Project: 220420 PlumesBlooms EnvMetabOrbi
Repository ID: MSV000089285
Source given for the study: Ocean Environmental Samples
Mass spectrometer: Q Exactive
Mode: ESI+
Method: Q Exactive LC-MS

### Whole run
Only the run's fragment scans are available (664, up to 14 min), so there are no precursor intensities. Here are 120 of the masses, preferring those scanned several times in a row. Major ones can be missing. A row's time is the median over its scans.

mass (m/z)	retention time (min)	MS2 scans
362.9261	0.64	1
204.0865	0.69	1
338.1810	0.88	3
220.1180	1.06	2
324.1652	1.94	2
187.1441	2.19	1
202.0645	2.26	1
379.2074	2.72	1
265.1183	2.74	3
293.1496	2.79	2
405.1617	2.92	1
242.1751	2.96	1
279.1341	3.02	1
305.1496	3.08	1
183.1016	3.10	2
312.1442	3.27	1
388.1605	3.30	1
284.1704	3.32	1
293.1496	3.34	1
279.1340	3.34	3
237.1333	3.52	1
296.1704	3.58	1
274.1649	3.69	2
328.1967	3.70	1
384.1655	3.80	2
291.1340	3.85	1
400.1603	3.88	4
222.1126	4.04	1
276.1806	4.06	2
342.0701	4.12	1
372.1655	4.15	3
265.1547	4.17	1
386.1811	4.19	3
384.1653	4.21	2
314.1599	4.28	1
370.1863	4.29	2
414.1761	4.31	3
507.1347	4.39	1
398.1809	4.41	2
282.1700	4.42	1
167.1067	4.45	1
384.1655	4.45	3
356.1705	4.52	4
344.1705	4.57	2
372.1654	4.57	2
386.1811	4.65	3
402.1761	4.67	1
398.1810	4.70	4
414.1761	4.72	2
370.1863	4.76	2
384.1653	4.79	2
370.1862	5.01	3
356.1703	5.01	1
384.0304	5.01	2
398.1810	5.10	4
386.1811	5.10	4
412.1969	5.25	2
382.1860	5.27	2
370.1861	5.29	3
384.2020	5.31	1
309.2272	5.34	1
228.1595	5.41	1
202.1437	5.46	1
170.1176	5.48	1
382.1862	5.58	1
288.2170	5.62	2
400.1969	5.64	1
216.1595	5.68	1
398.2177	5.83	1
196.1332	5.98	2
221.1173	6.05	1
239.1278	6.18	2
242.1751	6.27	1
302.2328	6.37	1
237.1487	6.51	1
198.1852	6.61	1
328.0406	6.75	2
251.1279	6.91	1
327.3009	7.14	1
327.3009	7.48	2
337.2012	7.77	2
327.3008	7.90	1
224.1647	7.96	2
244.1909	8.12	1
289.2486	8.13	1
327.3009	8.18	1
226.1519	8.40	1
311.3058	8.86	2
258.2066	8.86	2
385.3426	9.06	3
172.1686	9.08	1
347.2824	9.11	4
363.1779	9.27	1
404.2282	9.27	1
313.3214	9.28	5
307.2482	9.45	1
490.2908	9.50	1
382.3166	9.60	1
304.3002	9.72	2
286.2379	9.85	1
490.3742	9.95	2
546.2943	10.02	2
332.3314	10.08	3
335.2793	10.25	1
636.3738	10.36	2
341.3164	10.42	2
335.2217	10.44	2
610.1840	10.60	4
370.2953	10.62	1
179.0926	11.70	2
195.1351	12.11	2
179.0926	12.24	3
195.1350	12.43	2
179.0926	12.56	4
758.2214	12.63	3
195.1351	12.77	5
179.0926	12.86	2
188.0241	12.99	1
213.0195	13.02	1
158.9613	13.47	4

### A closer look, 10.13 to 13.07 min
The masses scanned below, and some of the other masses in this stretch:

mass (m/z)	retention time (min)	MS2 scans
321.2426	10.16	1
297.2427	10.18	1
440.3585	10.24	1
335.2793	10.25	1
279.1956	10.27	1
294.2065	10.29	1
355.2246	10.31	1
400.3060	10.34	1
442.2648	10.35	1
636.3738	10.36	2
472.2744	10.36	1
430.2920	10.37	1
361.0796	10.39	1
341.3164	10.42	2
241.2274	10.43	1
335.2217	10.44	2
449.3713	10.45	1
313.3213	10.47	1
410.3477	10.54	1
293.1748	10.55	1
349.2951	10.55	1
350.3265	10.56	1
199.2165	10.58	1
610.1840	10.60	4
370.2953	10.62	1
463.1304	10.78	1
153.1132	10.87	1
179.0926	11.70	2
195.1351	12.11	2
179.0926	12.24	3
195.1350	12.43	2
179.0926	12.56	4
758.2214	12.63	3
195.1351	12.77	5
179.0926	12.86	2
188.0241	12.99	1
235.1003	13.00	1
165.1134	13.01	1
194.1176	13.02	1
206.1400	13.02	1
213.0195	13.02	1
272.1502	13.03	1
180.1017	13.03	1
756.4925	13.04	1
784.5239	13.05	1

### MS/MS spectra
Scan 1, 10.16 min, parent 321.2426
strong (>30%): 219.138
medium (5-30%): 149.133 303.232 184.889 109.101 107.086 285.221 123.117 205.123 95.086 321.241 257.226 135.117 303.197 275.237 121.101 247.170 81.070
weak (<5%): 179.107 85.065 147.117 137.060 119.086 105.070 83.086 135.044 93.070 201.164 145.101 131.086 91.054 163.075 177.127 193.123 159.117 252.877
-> Composition C20H33O3+; not identified further.
Assigned peaks: 321.241 precursor; 303.232 C20H31O2+; 285.221 C20H29O+; 275.237 C19H31O+; 257.226 C19H29+; 247.170 C16H23O2+; 219.138 C14H19O2+; 205.123 C13H17O2+; 179.107 C11H15O2+; 149.133 C11H17+; 147.117 C11H15+; 137.060 C8H9O2+; 135.117 C10H15+; 123.117 C9H15+; 121.101 C9H13+; 109.101 C8H13+; 107.086 C8H11+; 95.086 C7H11+; 85.065 C5H9O+; 81.070 C6H9+

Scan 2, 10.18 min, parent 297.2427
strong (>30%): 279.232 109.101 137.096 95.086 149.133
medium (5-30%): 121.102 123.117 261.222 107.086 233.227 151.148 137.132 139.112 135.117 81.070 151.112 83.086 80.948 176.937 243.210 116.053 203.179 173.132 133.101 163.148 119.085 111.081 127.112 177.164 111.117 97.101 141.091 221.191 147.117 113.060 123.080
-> Composition C18H33O3+; not identified further.
Assigned peaks: 279.232 C18H31O2+; 261.222 C18H29O+; 243.210 C18H27+; 233.227 C17H29+; 221.191 C15H25O+; 203.179 C15H23+; 177.164 C13H21+; 163.148 C12H19+; 151.148 C11H19+; 151.112 C10H15O+; 149.133 C11H17+; 147.117 C11H15+; 141.091 C8H13O2+; 139.112 C9H15O+; 137.132 C10H17+; 137.096 C9H13O+; 135.117 C10H15+; 133.101 C10H13+; 127.112 C8H15O+; 123.117 C9H15+; 123.080 C8H11O+; 121.102 C9H13+; 119.085 C9H11+; 113.060 C6H9O2+; 111.117 C8H15+; 111.081 C7H11O+; 109.101 C8H13+; 107.086 C8H11+; 97.101 C7H13+; 95.086 C7H11+; 83.086 C6H11+; 81.070 C6H9+

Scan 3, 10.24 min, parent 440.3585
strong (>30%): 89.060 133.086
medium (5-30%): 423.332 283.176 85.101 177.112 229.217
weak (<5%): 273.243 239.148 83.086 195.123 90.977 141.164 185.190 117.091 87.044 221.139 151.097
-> Ion C22H50NO7+, likely [M+NH4]+ of C22H46O7; structure open. Likely class: Organooxygen compounds.
Ranked candidates for C22H46O7 [M+NH4]+: CCCCCCCCCCOCCOCCOCCOCCOCCOCCO 0.45; CC(C)CCCCCCCOCCOCCOCCOCCOCCOCCO 0.06; none of these 0.49
Assigned peaks: 423.332 C22H47O7+; 283.176 C12H27O7+; 177.112 C8H17O4+; 133.086 C6H13O3+; 89.060 C4H9O2+; 85.101 C6H13+

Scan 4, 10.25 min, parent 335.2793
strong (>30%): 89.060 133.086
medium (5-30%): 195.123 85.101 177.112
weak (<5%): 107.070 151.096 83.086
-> Ion C18H39O5+, likely [M+H]+ of C18H38O5; structure open. Likely class: Organooxygen compounds.
Ranked candidates for C18H38O5 [M+H]+: 2-[2-[2-(2-decoxyethoxy)ethoxy]ethoxy]ethanol, CCCCCCCCCCOCCOCCOCCOCCO 0.44; 2-[2-[2-[2-(8-methylnonoxy)ethoxy]ethoxy]ethoxy]ethanol, CC(C)CCCCCCCOCCOCCOCCOCCO 0.04; 2-[2-[2-[2-(3-methylnonoxy)ethoxy]ethoxy]ethoxy]ethanol, CCCCCCC(C)CCOCCOCCOCCOCCO 0.03; none of these 0.49
Assigned peaks: 195.123 C8H19O5+; 151.096 C6H15O4+; 107.070 C4H11O3+; 85.101 C6H13+

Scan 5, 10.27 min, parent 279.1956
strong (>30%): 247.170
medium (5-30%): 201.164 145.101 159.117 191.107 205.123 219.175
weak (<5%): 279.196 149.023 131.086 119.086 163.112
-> Composition C17H27O3+; not identified further.
Assigned peaks: 279.196 precursor; 247.170 C16H23O2+; 219.175 C15H23O+; 205.123 C13H17O2+; 201.164 C15H21+; 191.107 C12H15O2+; 159.117 C12H15+; 145.101 C11H13+

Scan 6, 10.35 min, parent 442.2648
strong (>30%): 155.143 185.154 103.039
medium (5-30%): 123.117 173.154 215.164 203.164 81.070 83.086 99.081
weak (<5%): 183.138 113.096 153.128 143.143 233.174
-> Ion C19H40NO10+, likely [M+NH4]+ of C19H36O10; structure open.
Assigned peaks: 215.164 C12H23O3+; 203.164 C11H23O3+; 185.154 C11H21O2+; 183.138 C11H19O2+; 173.154 C10H21O2+; 155.143 C10H19O+; 123.117 C9H15+; 103.039 C4H7O3+; 99.081 C6H11O+; 83.086 C6H11+; 81.070 C6H9+

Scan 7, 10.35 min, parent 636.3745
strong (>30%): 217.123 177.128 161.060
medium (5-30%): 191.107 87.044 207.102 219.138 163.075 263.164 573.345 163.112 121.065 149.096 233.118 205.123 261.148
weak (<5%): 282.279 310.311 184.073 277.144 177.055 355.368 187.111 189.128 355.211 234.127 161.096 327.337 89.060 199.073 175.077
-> Tentative composition C34H54NO10+.
Assigned peaks: 310.311 C20H40NO+; 282.279 C18H36NO+; 263.164 C16H23O3+; 261.148 C16H21O3+; 233.118 C14H17O3+; 219.138 C14H19O2+; 217.123 C14H17O2+; 207.102 C12H15O3+; 205.123 C13H17O2+; 191.107 C12H15O2+; 177.128 C12H17O+; 163.112 C11H15O+; 163.075 C10H11O2+; 161.060 C10H9O2+; 149.096 C10H13O+; 121.065 C8H9O+; 87.044 C4H7O2+

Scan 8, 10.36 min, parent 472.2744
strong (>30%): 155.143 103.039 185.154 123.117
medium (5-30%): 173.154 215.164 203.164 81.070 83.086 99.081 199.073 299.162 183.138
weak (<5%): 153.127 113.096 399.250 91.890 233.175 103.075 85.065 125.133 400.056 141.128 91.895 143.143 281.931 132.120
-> Ion C20H42NO11+, likely [M+NH4]+ of C20H38O11; structure open.
Assigned peaks: 215.164 C12H23O3+; 203.164 C11H23O3+; 185.154 C11H21O2+; 183.138 C11H19O2+; 173.154 C10H21O2+; 155.143 C10H19O+; 153.127 C10H17O+; 123.117 C9H15+; 103.039 C4H7O3+; 99.081 C6H11O+; 83.086 C6H11+; 81.070 C6H9+

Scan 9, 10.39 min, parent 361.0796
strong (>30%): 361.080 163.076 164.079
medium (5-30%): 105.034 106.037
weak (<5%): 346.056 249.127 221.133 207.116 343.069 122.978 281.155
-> Candidate ion formulas, none certain: C13H18N2O8P+ 0.73; C18H14N2NaO5+ 0.14. The first would be C13H17N2O8P as [M+H]+. If C13H18N2O8P+: assigned product ions: 163.076 C10H11O2+, 105.034 C7H5O+.

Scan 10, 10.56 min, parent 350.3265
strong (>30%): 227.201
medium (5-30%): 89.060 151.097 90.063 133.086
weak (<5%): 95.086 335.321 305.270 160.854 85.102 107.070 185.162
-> Tentative composition C19H44NO4+. This scan alone may not settle the call. Some main peaks are unassigned, so the spectrum may be mixed.

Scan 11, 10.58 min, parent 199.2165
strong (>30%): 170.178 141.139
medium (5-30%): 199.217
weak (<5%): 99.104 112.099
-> Tentative composition C12H27N2+.
Assigned peaks: 199.217 precursor; 141.139 C8H17N2+

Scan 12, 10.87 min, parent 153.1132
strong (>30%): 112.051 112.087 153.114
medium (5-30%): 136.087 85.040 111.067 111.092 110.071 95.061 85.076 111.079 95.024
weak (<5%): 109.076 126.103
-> Composition C7H13N4+; not identified further.
Assigned peaks: 153.114 precursor; 136.087 C7H10N3+; 112.087 C5H10N3+; 111.092 C6H11N2+; 111.067 C4H7N4+; 110.071 C5H8N3+; 109.076 C6H9N2+; 95.061 C5H7N2+; 85.076 C4H9N2+

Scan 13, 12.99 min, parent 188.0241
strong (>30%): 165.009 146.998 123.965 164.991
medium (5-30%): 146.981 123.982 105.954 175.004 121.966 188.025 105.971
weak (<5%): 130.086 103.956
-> Reads as iron adduct ion (FeC5H12N2O2+).

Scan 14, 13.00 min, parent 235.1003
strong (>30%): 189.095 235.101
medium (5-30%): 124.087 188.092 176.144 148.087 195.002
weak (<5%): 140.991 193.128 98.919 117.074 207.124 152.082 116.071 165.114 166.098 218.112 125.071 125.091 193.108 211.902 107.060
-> Losses from the precursor: CH2O2 to 189.095. Small ions: 148.087 C8H10N3+, 124.087 C6H10N3+.

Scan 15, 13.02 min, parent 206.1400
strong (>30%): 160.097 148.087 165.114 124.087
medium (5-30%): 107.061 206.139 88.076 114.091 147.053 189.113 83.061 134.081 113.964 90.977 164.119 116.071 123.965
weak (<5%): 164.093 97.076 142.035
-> Tentative composition C9H20NO4+.

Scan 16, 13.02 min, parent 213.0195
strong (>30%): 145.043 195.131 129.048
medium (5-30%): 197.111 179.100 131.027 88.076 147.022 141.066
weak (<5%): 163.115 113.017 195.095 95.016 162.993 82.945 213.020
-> Unknown.

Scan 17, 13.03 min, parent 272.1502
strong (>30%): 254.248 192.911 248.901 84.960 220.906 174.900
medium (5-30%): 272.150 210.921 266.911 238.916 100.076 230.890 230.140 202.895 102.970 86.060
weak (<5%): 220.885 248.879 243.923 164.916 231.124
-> Likely inorganic or metal-containing ion.

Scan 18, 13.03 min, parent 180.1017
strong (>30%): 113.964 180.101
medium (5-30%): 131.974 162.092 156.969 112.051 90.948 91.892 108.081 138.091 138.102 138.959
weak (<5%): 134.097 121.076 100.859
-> Composition C10H14NO2+; not identified further. This scan alone may not settle the call. Some main peaks are unassigned, so the spectrum may be mixed.

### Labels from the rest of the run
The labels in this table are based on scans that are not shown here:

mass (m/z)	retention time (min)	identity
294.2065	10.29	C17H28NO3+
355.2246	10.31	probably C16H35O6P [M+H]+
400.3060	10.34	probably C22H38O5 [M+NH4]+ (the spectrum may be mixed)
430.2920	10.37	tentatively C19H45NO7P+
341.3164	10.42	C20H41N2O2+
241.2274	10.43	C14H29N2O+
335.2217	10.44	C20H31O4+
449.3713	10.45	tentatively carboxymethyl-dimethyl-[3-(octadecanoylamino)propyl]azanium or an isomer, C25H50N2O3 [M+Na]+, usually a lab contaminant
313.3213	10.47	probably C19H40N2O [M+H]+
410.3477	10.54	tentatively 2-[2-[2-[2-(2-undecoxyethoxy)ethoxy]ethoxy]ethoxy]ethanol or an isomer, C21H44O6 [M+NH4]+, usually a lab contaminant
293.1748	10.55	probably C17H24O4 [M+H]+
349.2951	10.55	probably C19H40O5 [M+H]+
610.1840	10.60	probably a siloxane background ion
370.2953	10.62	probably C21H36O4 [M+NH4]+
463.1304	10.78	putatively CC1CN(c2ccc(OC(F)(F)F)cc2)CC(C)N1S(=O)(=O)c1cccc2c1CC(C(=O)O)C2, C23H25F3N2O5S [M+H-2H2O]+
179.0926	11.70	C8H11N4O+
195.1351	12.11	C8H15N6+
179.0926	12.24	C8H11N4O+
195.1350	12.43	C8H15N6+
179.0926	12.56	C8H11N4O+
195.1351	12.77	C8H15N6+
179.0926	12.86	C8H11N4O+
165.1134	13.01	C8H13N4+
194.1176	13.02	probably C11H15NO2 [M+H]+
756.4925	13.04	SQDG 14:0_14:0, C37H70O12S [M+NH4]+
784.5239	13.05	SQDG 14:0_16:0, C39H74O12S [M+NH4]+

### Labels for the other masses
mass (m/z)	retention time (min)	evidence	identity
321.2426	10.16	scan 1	C20H33O3+
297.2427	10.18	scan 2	C18H33O3+
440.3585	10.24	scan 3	probably C22H46O7 [M+NH4]+
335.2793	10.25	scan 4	probably C18H38O5 [M+H]+
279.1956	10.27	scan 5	C17H27O3+
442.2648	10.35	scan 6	probably C19H36O10 [M+NH4]+
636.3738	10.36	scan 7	tentatively C34H54NO10+
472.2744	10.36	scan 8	probably C20H38O11 [M+NH4]+
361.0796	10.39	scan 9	no label
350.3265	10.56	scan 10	tentatively C19H44NO4+ (the spectrum may be mixed)
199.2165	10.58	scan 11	tentatively C12H27N2+
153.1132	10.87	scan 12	C7H13N4+
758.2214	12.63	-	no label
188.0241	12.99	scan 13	probably an iron adduct ion
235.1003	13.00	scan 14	no label
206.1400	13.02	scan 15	tentatively C9H20NO4+
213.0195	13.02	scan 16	no label
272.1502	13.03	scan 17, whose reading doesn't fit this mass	no label
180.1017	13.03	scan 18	probably C10H14NO2+ (the spectrum may be mixed)